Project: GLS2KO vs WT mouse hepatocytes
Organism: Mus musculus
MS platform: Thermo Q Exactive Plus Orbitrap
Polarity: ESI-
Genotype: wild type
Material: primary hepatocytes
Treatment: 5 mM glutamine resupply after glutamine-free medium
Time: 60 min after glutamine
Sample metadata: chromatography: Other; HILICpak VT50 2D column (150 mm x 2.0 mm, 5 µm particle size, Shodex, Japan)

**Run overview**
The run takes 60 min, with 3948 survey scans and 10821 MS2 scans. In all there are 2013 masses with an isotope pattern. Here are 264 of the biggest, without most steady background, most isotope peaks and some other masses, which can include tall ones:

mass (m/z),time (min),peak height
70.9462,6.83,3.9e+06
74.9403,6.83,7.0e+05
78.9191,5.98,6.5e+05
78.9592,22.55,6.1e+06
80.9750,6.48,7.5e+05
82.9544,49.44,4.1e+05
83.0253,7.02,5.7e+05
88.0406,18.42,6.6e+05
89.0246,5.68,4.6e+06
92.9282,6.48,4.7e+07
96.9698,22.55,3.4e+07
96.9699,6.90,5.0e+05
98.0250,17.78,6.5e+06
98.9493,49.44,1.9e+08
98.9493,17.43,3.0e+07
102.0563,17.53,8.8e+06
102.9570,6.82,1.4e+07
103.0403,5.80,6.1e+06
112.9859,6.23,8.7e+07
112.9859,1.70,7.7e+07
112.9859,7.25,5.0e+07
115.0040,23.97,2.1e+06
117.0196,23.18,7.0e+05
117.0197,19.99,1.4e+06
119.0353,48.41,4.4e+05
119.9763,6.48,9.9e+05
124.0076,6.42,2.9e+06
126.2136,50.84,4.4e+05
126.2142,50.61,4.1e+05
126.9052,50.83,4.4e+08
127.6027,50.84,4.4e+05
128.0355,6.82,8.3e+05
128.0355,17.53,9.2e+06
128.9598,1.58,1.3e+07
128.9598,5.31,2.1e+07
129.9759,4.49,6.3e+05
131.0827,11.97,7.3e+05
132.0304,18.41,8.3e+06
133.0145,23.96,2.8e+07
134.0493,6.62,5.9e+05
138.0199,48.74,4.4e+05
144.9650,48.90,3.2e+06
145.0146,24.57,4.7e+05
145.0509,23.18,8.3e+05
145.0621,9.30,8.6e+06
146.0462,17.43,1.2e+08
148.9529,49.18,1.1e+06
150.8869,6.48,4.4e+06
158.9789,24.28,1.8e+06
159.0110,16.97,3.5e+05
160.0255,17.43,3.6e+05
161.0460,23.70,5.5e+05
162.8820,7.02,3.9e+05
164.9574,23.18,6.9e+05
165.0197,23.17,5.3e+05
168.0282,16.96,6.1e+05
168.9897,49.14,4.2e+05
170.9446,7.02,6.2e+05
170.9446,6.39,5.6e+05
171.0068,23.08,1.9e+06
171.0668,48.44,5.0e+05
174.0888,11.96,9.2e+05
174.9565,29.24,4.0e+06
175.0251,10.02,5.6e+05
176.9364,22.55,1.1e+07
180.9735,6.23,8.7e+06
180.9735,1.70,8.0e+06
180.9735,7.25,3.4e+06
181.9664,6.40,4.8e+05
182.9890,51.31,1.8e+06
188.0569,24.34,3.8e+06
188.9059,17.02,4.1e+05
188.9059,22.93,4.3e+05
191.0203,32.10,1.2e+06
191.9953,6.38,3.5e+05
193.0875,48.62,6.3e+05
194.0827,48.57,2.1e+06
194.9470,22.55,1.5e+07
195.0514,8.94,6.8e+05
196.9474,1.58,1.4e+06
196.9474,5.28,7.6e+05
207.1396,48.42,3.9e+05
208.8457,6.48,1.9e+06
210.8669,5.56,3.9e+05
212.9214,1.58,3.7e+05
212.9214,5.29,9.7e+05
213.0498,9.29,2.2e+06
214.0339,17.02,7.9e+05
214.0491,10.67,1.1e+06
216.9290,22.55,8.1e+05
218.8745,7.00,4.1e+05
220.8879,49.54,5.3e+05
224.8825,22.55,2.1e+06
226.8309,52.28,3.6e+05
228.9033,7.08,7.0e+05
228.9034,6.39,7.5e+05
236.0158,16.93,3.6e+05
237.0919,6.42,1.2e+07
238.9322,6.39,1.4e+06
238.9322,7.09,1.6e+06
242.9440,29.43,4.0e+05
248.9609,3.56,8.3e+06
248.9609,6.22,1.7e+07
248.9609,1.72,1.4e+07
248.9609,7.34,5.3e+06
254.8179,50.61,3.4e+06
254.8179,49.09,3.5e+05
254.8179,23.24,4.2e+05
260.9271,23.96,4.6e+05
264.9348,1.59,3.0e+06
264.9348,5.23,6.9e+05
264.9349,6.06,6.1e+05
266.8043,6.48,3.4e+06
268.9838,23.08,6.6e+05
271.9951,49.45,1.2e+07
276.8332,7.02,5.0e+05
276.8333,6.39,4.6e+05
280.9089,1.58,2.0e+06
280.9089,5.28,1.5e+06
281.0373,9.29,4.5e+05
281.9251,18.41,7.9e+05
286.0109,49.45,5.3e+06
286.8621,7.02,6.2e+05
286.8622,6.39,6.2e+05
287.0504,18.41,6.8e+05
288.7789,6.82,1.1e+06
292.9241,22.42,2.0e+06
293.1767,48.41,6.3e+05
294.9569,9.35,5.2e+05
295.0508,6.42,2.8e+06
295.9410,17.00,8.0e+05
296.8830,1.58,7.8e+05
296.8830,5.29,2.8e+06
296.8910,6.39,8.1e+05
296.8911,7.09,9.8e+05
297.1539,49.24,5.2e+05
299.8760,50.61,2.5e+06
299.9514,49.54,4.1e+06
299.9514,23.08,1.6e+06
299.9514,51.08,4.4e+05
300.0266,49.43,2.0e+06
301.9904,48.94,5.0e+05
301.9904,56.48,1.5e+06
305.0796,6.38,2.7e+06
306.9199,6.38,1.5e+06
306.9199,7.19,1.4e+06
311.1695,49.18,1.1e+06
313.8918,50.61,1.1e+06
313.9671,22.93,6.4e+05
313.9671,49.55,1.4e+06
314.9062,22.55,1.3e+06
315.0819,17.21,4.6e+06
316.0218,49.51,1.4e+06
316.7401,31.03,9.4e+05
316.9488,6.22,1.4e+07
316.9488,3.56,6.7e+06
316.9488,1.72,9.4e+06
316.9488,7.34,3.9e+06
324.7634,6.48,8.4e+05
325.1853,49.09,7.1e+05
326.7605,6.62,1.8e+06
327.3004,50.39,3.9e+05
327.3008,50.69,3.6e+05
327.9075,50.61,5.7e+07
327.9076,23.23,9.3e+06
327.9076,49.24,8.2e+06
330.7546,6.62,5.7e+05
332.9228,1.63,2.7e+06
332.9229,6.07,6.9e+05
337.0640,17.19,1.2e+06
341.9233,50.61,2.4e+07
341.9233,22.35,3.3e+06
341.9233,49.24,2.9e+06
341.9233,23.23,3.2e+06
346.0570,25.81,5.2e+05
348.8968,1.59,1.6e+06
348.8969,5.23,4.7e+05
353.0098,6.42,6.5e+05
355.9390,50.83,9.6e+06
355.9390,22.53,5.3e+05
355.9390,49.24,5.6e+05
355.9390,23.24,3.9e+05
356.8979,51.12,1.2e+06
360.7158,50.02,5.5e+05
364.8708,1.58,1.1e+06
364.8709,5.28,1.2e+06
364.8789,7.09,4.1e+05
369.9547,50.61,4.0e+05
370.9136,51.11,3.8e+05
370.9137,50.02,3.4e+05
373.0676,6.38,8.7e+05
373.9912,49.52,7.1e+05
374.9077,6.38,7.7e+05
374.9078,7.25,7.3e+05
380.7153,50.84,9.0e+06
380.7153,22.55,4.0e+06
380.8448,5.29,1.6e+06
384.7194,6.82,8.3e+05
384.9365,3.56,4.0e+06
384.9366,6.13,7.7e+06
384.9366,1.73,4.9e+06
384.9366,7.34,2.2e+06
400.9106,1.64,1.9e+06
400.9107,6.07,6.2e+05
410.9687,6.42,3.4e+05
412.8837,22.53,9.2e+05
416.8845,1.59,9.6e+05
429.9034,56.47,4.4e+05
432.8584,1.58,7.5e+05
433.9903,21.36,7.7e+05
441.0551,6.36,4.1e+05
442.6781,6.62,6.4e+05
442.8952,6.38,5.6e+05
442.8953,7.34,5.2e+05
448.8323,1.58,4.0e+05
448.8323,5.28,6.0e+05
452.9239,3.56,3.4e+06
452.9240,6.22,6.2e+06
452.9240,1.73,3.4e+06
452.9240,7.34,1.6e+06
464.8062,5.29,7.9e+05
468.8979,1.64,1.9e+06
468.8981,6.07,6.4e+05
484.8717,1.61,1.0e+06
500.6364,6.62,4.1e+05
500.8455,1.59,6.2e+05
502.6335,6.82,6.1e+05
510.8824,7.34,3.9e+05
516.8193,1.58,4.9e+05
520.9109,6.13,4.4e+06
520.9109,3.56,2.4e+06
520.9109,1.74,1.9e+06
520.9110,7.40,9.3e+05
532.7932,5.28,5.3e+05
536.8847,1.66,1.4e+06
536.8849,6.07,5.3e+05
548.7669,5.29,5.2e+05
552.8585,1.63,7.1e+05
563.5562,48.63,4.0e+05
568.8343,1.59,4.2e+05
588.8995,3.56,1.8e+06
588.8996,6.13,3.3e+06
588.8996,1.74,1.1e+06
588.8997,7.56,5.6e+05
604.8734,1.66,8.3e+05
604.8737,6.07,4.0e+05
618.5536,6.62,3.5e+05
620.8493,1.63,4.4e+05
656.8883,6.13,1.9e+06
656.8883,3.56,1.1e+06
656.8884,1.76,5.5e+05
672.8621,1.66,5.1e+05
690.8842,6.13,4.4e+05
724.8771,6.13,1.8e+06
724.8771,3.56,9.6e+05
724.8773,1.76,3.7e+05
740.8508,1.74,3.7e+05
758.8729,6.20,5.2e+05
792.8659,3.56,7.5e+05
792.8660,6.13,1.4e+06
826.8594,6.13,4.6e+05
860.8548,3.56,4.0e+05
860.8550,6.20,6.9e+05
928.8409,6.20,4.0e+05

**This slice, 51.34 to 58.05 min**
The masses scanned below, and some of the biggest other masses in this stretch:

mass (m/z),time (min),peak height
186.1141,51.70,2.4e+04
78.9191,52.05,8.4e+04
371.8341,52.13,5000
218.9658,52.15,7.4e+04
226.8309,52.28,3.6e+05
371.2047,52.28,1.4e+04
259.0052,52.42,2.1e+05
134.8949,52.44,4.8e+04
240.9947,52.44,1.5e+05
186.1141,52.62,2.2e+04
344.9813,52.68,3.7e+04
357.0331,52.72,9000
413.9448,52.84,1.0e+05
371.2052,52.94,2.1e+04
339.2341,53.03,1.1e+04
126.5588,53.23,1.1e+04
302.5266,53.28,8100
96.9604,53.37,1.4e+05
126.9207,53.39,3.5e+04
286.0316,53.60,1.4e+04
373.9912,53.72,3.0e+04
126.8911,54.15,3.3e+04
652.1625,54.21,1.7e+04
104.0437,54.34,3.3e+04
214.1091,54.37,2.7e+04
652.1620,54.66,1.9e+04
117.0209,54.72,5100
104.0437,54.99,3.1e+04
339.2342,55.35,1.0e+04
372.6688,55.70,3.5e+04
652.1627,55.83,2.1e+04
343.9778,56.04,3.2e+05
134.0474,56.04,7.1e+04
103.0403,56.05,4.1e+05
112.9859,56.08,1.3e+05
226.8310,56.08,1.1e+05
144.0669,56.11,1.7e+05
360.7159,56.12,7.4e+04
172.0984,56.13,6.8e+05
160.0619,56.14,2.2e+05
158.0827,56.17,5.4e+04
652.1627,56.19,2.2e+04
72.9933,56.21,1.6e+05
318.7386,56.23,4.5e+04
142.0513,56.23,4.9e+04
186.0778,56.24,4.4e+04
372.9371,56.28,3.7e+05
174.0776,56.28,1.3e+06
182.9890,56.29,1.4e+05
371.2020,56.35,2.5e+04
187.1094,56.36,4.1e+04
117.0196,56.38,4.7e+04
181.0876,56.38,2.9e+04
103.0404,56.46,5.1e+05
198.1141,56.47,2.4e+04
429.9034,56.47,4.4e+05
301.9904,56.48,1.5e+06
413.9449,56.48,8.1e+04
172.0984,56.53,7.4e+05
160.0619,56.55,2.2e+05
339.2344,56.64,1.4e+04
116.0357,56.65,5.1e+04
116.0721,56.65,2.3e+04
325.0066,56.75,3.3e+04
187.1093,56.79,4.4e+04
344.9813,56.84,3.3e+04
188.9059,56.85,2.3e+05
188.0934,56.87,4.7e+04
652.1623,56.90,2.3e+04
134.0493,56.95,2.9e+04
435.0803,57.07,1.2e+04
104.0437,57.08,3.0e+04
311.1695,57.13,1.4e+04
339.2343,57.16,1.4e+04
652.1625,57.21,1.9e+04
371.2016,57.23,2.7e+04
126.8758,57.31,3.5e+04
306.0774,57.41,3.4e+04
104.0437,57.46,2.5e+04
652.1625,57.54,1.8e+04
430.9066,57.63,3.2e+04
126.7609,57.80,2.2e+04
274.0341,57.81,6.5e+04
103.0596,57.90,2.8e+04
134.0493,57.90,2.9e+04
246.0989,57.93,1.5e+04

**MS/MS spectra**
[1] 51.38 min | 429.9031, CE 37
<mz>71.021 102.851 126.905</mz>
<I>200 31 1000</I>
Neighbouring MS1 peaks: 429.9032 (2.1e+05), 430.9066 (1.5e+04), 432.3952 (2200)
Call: Reads as inorganic or metal-containing ion. (p = 0.65)

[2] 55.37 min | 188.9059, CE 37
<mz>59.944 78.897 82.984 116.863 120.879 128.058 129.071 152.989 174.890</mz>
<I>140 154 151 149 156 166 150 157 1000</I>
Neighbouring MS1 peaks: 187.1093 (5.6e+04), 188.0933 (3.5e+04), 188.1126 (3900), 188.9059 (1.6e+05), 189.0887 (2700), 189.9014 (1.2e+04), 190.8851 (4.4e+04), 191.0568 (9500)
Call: Reads as inorganic or metal-containing ion. (p = 0.65)

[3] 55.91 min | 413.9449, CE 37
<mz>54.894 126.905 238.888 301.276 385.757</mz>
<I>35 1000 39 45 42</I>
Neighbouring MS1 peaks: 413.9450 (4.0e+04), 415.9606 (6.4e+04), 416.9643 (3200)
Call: Reads as inorganic or metal-containing ion. (p = 0.65)

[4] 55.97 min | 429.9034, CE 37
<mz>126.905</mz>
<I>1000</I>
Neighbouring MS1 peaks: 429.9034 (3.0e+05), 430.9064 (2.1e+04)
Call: Reads as inorganic or metal-containing ion. (p = 0.65)

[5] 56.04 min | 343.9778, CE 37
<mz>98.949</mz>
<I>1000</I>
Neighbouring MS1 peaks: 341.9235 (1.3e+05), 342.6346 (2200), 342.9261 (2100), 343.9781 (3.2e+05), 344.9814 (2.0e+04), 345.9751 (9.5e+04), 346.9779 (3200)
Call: Reads as inorganic or metal-containing ion. (p = 0.65)

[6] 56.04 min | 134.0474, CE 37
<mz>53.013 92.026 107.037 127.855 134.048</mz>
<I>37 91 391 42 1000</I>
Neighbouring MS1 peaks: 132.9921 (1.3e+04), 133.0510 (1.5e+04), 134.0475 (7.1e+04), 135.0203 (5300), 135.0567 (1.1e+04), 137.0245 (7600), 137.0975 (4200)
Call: Assigned product ions: 107.037 C4H3N4-, 92.026 C4H2N3-. Composition C5H4N5-; not identified further. (p = 1.00)

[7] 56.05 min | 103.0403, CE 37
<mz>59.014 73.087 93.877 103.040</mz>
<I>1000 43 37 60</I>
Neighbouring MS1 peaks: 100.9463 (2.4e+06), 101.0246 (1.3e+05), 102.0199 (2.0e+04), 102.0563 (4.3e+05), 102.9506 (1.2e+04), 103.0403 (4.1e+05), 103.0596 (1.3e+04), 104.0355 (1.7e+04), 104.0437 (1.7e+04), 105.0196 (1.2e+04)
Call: Composition C4H7O3-; not identified further. (p = 1.00)

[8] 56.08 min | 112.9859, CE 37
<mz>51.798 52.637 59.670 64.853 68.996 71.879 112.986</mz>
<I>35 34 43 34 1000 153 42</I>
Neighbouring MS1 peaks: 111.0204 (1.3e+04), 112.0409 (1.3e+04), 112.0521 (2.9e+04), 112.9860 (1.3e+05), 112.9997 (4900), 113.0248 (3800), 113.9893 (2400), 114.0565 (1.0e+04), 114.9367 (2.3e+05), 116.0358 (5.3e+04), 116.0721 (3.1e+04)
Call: Likely formula C2HF3O2 ([M-H]-, ion C2F3O2-). (p = 0.99).
Candidates for C2HF3O2 [M-H]-, with the chance of each: 0.47 Trifluoroacetic acid, O=C(O)C(F)(F)F; 0.53 not listed

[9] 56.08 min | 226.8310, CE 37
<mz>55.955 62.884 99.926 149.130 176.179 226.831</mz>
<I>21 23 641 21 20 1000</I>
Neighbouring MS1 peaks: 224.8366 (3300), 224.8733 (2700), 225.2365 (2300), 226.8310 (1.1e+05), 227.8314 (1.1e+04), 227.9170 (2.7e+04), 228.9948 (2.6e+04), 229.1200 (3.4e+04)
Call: Reads as inorganic or metal-containing ion. (p = 0.65)

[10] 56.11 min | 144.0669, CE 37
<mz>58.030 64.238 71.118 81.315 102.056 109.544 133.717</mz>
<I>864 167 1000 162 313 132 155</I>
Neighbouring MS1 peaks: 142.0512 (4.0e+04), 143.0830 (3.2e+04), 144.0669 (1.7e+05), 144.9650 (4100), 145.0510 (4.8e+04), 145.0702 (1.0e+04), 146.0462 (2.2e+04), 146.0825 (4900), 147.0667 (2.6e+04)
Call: Assigned product ions: 102.056 C4H8NO2-, 58.030 C2H4NO-. Tentatively 4-acetamidobutanoate, CC(=O)NCCCC(=O)O (C6H11NO3, [M-H]-). Much of the strong signal is not assigned to this ion.

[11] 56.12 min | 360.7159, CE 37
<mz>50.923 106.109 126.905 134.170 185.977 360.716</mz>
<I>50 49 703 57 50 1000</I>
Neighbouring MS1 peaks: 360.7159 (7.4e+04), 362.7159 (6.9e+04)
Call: Reads as inorganic or metal-containing ion. (p = 0.65)

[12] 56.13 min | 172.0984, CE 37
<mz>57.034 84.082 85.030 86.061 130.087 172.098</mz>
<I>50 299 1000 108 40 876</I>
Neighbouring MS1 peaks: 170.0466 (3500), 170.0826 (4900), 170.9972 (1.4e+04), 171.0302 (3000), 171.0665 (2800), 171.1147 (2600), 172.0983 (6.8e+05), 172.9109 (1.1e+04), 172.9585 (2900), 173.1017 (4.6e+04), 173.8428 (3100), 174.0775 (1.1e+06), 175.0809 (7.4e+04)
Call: Fragment formulas: 130.087 C6H12NO2-, 86.061 C4H8NO-, 85.030 C4H5O2-, 84.082 C5H10N-, 57.034 C3H5O-. Likely formula C8H15NO3 ([M-H]-, ion C8H14NO3-). (p = 0.99).
Candidates for C8H15NO3 [M-H]-, with the chance of each: 0.33 CC(C)(C(=O)O)N1CCOCC1; 0.67 not listed

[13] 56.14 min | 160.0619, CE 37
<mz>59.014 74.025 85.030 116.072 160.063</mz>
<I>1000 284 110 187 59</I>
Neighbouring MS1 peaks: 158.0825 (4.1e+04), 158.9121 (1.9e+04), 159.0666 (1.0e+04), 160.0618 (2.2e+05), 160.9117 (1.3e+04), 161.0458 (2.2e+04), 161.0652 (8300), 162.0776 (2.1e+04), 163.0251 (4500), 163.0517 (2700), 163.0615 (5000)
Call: Peaks explained: 74.025 C2H4NO2-, 59.014 C2H3O2-. Likely formula C6H11NO4 ([M-H]-, ion C6H10NO4-). (p = 0.98).
Candidates for C6H11NO4 [M-H]-, with the chance of each: 0.26 4-[acetyl(hydroxy)amino]butanoic acid, CC(=O)N(O)CCCC(=O)O; 0.74 not listed

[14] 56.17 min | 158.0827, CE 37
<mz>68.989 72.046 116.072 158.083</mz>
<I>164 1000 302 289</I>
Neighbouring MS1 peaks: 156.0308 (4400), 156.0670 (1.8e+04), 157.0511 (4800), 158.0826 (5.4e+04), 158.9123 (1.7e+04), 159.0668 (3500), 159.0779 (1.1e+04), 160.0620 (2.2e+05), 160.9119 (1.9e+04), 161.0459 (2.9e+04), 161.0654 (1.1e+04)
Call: Peaks explained: 116.072 C5H10NO2-, 72.046 C3H6NO-. Likely formula C7H13NO3 ([M-H]-, ion C7H12NO3-). (p = 0.89)

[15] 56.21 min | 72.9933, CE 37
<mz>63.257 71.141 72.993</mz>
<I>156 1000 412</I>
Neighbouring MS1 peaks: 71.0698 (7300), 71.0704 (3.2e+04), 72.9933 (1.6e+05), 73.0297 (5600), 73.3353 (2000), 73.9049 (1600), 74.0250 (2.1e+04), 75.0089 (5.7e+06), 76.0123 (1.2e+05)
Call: Tentative composition C2HO3-. Another ion of the same compound would help confirm this. Much of the strong signal is not assigned to this ion.

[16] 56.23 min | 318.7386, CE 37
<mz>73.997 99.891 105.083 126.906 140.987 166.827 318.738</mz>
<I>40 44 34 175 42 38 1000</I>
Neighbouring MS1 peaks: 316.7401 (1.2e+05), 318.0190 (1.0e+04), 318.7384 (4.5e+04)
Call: Reads as inorganic or metal-containing ion. (p = 0.65)

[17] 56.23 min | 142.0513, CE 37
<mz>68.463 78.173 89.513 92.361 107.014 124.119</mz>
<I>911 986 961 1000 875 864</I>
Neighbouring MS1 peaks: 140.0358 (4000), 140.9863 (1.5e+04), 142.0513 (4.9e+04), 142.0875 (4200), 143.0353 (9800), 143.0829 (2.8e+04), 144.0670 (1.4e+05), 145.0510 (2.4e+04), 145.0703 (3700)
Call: Tentative composition C6H8NO3-. Another ion of the same compound would help confirm this. Much of the strong signal is not assigned to this ion.

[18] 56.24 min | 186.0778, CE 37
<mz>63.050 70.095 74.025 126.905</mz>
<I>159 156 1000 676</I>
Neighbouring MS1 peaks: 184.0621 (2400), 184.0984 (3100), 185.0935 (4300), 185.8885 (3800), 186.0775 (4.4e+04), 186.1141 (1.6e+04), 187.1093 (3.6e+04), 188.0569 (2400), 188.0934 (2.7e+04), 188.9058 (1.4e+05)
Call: Tentative composition C8H12NO4-. (p = 0.53)

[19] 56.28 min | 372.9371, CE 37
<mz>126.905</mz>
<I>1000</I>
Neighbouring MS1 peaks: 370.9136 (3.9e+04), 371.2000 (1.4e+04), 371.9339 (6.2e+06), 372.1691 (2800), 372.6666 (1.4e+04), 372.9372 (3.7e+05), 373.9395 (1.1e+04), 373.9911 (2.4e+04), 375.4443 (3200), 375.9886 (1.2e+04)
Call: Reads as inorganic or metal-containing ion. (p = 0.65)

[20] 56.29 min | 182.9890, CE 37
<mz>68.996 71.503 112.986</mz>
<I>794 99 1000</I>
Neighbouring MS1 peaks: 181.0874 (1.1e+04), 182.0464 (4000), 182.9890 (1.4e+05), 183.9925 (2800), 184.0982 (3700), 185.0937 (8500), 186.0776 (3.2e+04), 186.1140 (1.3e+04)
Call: Composition C3HF6O2-; not identified further. (p = 0.97) Class: Organooxygen compounds. A better scan would help confirm this.

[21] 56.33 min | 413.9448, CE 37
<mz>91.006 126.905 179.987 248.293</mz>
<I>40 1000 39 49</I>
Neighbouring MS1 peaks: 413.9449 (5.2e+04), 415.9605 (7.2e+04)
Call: Reads as inorganic or metal-containing ion. (p = 0.65)

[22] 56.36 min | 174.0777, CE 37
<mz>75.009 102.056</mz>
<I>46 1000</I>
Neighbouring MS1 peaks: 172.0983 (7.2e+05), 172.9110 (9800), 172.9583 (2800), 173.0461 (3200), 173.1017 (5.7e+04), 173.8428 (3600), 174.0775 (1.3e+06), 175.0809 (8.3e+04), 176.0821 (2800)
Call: Assigned product ions: 102.056 C4H8NO2-, 75.009 C2H3O3-. Likely formula C7H13NO4 ([M-H]-, ion C7H12NO4-). (p = 0.98) Class: Carboxylic acids and derivatives.

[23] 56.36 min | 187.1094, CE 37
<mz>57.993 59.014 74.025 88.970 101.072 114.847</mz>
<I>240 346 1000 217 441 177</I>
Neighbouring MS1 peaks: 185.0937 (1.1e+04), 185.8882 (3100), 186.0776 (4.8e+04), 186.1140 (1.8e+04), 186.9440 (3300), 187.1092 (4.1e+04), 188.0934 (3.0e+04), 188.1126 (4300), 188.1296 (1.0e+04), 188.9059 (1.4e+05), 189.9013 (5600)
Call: Likely formula C8H16N2O3 ([M-H]-, ion C8H15N2O3-). (p = 0.95) Class: Carboxylic acids and derivatives.

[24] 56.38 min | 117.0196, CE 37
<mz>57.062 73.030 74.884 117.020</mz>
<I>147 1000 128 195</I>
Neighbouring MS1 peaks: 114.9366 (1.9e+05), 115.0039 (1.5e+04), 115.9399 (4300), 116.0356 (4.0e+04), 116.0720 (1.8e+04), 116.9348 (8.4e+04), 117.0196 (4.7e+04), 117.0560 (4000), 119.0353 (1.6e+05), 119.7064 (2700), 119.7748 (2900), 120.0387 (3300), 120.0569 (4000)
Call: Likely formula C4H6O4 ([M-H]-, ion C4H5O4-). (p = 0.97).
Candidates for C4H6O4 [M-H]-, with the chance of each: 0.36 Succinic acid, O=C(O)CCC(=O)O; 0.05 3-methoxyoxirane-2-carboxylic acid, COC1OC1C(=O)O; 0.59 not listed

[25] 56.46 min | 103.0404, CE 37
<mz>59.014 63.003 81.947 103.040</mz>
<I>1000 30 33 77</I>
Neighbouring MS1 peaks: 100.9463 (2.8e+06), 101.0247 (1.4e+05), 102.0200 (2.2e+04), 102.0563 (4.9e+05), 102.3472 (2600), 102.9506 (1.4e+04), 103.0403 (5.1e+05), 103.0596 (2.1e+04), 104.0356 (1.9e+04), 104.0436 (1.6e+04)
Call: Composition C4H7O3-; not identified further. (p = 1.00)

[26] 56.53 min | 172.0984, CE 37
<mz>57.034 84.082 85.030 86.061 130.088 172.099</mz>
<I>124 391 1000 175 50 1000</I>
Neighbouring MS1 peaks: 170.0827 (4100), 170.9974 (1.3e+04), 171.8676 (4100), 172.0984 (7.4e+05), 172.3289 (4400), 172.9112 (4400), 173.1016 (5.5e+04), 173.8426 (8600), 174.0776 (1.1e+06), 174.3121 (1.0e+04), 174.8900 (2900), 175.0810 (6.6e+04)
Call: Fragments: 86.061 C4H8NO-, 85.030 C4H5O2-, 84.082 C5H10N-, 57.034 C3H5O-. Likely formula C8H15NO3 ([M-H]-, ion C8H14NO3-). (p = 0.99).
Candidates for C8H15NO3 [M-H]-, with the chance of each: 0.33 CC(C)(C(=O)O)N1CCOCC1; 0.67 not listed

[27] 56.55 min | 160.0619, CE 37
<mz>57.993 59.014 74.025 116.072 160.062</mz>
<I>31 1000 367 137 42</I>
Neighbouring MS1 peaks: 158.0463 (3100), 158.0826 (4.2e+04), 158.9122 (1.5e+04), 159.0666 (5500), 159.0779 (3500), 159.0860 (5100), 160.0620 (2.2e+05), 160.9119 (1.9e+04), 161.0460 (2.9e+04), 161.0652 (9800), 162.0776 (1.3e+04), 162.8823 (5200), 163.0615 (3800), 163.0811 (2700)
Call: Assigned ions: 116.072 C5H10NO2-, 74.025 C2H4NO2-, 59.014 C2H3O2-. Likely formula C6H11NO4 ([M-H]-, ion C6H10NO4-). (p = 0.97).
Candidates for C6H11NO4 [M-H]-, with the chance of each: 0.26 4-[acetyl(hydroxy)amino]butanoic acid, CC(=O)N(O)CCCC(=O)O; 0.74 not listed

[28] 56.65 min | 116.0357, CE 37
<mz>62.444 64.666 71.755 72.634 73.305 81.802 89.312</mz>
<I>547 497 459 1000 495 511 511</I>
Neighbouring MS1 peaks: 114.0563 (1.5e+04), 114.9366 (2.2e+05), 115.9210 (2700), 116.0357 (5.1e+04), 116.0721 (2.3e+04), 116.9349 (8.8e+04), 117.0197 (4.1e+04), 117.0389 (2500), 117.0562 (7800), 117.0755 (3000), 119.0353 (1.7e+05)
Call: Composition C4H6NO3-; not identified further. A better scan would help confirm this. Much of the strong signal is not assigned to this ion.

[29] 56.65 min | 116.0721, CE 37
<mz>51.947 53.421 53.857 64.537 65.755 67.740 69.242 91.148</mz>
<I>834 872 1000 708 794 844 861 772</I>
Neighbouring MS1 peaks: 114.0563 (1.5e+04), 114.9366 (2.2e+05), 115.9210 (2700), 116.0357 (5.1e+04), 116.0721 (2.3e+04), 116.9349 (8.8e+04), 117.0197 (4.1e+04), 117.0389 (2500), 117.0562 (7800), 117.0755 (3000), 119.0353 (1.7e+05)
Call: Composition C5H10NO2-; not identified further. A better scan would help confirm this. Much of the strong signal is not assigned to this ion. The spectrum may be mixed.

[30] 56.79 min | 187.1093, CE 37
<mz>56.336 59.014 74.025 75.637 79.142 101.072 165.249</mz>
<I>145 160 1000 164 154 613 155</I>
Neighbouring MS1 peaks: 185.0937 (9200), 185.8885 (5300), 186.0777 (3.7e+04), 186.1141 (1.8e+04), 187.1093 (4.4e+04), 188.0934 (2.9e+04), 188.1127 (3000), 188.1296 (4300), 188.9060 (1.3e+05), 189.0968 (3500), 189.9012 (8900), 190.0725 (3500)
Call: Fragments: 101.072 C4H9N2O-, 74.025 C2H4NO2-. Likely formula C8H16N2O3 ([M-H]-, ion C8H15N2O3-). (p = 0.98) Class: Carboxylic acids and derivatives.

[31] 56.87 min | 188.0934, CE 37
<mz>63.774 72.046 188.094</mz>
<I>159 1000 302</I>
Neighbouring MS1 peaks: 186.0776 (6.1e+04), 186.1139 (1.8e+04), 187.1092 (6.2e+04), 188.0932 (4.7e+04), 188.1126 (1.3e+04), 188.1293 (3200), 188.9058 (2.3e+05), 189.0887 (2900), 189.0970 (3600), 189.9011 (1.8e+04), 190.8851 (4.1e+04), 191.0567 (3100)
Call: Likely formula C8H15NO4 ([M-H]-, ion C8H14NO4-). A better scan would help confirm this. (p = 0.85)

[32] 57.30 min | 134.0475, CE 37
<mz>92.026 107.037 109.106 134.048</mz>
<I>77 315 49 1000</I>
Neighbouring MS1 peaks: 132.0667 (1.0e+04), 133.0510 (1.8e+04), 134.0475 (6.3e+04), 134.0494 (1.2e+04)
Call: Tentatively Adenine, Nc1nc[nH]c2ncnc1-2 (C5H5N5, [M-H]-). (p = 0.54).
Candidates for C5H5N5 [M-H]-, with the chance of each: 0.54 Adenine, Nc1nc[nH]c2ncnc1-2; 0.14 1H-Pyrazolo[3,4-d]pyrimidin-4-amine, Nc1ncnc2[nH]ncc12; 0.32 not listed

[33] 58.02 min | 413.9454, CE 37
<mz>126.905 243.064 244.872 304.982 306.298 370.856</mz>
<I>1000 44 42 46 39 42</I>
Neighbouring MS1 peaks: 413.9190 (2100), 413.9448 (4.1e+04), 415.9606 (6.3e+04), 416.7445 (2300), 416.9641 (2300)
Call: Reads as inorganic or metal-containing ion. (p = 0.65)

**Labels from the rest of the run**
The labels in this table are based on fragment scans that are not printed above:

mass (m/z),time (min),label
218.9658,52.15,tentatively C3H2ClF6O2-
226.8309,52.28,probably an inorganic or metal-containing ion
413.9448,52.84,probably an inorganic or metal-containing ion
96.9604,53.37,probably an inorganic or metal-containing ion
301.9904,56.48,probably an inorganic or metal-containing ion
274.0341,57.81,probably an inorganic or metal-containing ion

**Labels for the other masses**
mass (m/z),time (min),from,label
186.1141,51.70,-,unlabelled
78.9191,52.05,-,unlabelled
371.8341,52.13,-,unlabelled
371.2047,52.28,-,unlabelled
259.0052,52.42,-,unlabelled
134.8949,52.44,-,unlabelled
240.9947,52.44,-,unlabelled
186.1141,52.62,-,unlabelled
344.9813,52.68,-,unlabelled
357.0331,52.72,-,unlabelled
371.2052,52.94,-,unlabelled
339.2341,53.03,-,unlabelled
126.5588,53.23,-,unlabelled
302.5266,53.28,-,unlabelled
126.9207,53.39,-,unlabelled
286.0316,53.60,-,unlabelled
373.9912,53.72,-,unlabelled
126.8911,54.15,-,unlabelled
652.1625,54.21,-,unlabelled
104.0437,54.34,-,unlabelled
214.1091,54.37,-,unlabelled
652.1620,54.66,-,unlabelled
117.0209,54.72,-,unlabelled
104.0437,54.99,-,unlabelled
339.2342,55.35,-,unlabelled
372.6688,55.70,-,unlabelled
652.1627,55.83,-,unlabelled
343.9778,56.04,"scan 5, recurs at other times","probably an inorganic or metal-containing ion (perhaps background, or a peak's tail)"
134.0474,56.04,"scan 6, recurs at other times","C5H4N5- (perhaps background, or a peak's tail)"
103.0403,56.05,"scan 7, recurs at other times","C4H7O3- (perhaps background, or a peak's tail)"
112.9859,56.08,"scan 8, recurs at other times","probably C2HF3O2 [M-H]- (perhaps background, or a peak's tail)"
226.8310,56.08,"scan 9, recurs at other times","probably an inorganic or metal-containing ion (perhaps background, or a peak's tail)"
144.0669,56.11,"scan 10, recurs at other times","tentatively 4-acetamidobutanoate, C6H11NO3 [M-H]- (the spectrum may be mixed) (perhaps background, or a peak's tail)"
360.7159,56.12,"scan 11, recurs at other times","probably an inorganic or metal-containing ion (perhaps background, or a peak's tail)"
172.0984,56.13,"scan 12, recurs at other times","probably C8H15NO3 [M-H]- (perhaps background, or a peak's tail)"
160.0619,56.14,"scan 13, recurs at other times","probably C6H11NO4 [M-H]- (perhaps background, or a peak's tail)"
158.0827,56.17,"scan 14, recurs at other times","probably C7H13NO3 [M-H]- (perhaps background, or a peak's tail)"
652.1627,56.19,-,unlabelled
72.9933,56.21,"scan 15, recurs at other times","tentatively C2HO3- (the spectrum may be mixed) (perhaps background, or a peak's tail)"
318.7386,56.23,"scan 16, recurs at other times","probably an inorganic or metal-containing ion (perhaps background, or a peak's tail)"
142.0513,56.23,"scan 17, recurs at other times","tentatively C6H8NO3- (the spectrum may be mixed) (perhaps background, or a peak's tail)"
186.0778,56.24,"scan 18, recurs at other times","tentatively C8H12NO4- (perhaps background, or a peak's tail)"
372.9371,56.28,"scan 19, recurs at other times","probably an inorganic or metal-containing ion (perhaps background, or a peak's tail)"
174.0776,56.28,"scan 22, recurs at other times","probably C7H13NO4 [M-H]- (perhaps background, or a peak's tail)"
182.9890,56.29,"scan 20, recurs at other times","probably C3HF6O2- (perhaps background, or a peak's tail)"
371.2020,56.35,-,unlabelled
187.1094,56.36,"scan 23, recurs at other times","probably C8H16N2O3 [M-H]- (perhaps background, or a peak's tail)"
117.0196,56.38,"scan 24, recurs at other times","probably C4H6O4 [M-H]- (perhaps background, or a peak's tail)"
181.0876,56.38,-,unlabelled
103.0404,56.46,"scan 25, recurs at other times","C4H7O3- (perhaps background, or a peak's tail)"
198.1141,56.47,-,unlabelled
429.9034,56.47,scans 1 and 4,probably an inorganic or metal-containing ion
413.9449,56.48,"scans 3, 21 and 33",probably an inorganic or metal-containing ion
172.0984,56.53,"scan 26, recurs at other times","probably C8H15NO3 [M-H]- (perhaps background, or a peak's tail)"
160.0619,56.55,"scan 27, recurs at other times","probably C6H11NO4 [M-H]- (perhaps background, or a peak's tail)"
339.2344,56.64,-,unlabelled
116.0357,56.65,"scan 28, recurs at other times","probably C4H6NO3- (the spectrum may be mixed) (perhaps background, or a peak's tail)"
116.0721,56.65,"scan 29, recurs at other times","probably C5H10NO2- (the spectrum may be mixed) (perhaps background, or a peak's tail)"
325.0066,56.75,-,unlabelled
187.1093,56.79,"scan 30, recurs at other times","probably C8H16N2O3 [M-H]- (perhaps background, or a peak's tail)"
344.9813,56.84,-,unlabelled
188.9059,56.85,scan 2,probably an inorganic or metal-containing ion
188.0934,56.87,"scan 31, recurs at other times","probably C8H15NO4 [M-H]- (perhaps background, or a peak's tail)"
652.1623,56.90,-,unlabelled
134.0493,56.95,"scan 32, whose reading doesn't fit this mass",unlabelled
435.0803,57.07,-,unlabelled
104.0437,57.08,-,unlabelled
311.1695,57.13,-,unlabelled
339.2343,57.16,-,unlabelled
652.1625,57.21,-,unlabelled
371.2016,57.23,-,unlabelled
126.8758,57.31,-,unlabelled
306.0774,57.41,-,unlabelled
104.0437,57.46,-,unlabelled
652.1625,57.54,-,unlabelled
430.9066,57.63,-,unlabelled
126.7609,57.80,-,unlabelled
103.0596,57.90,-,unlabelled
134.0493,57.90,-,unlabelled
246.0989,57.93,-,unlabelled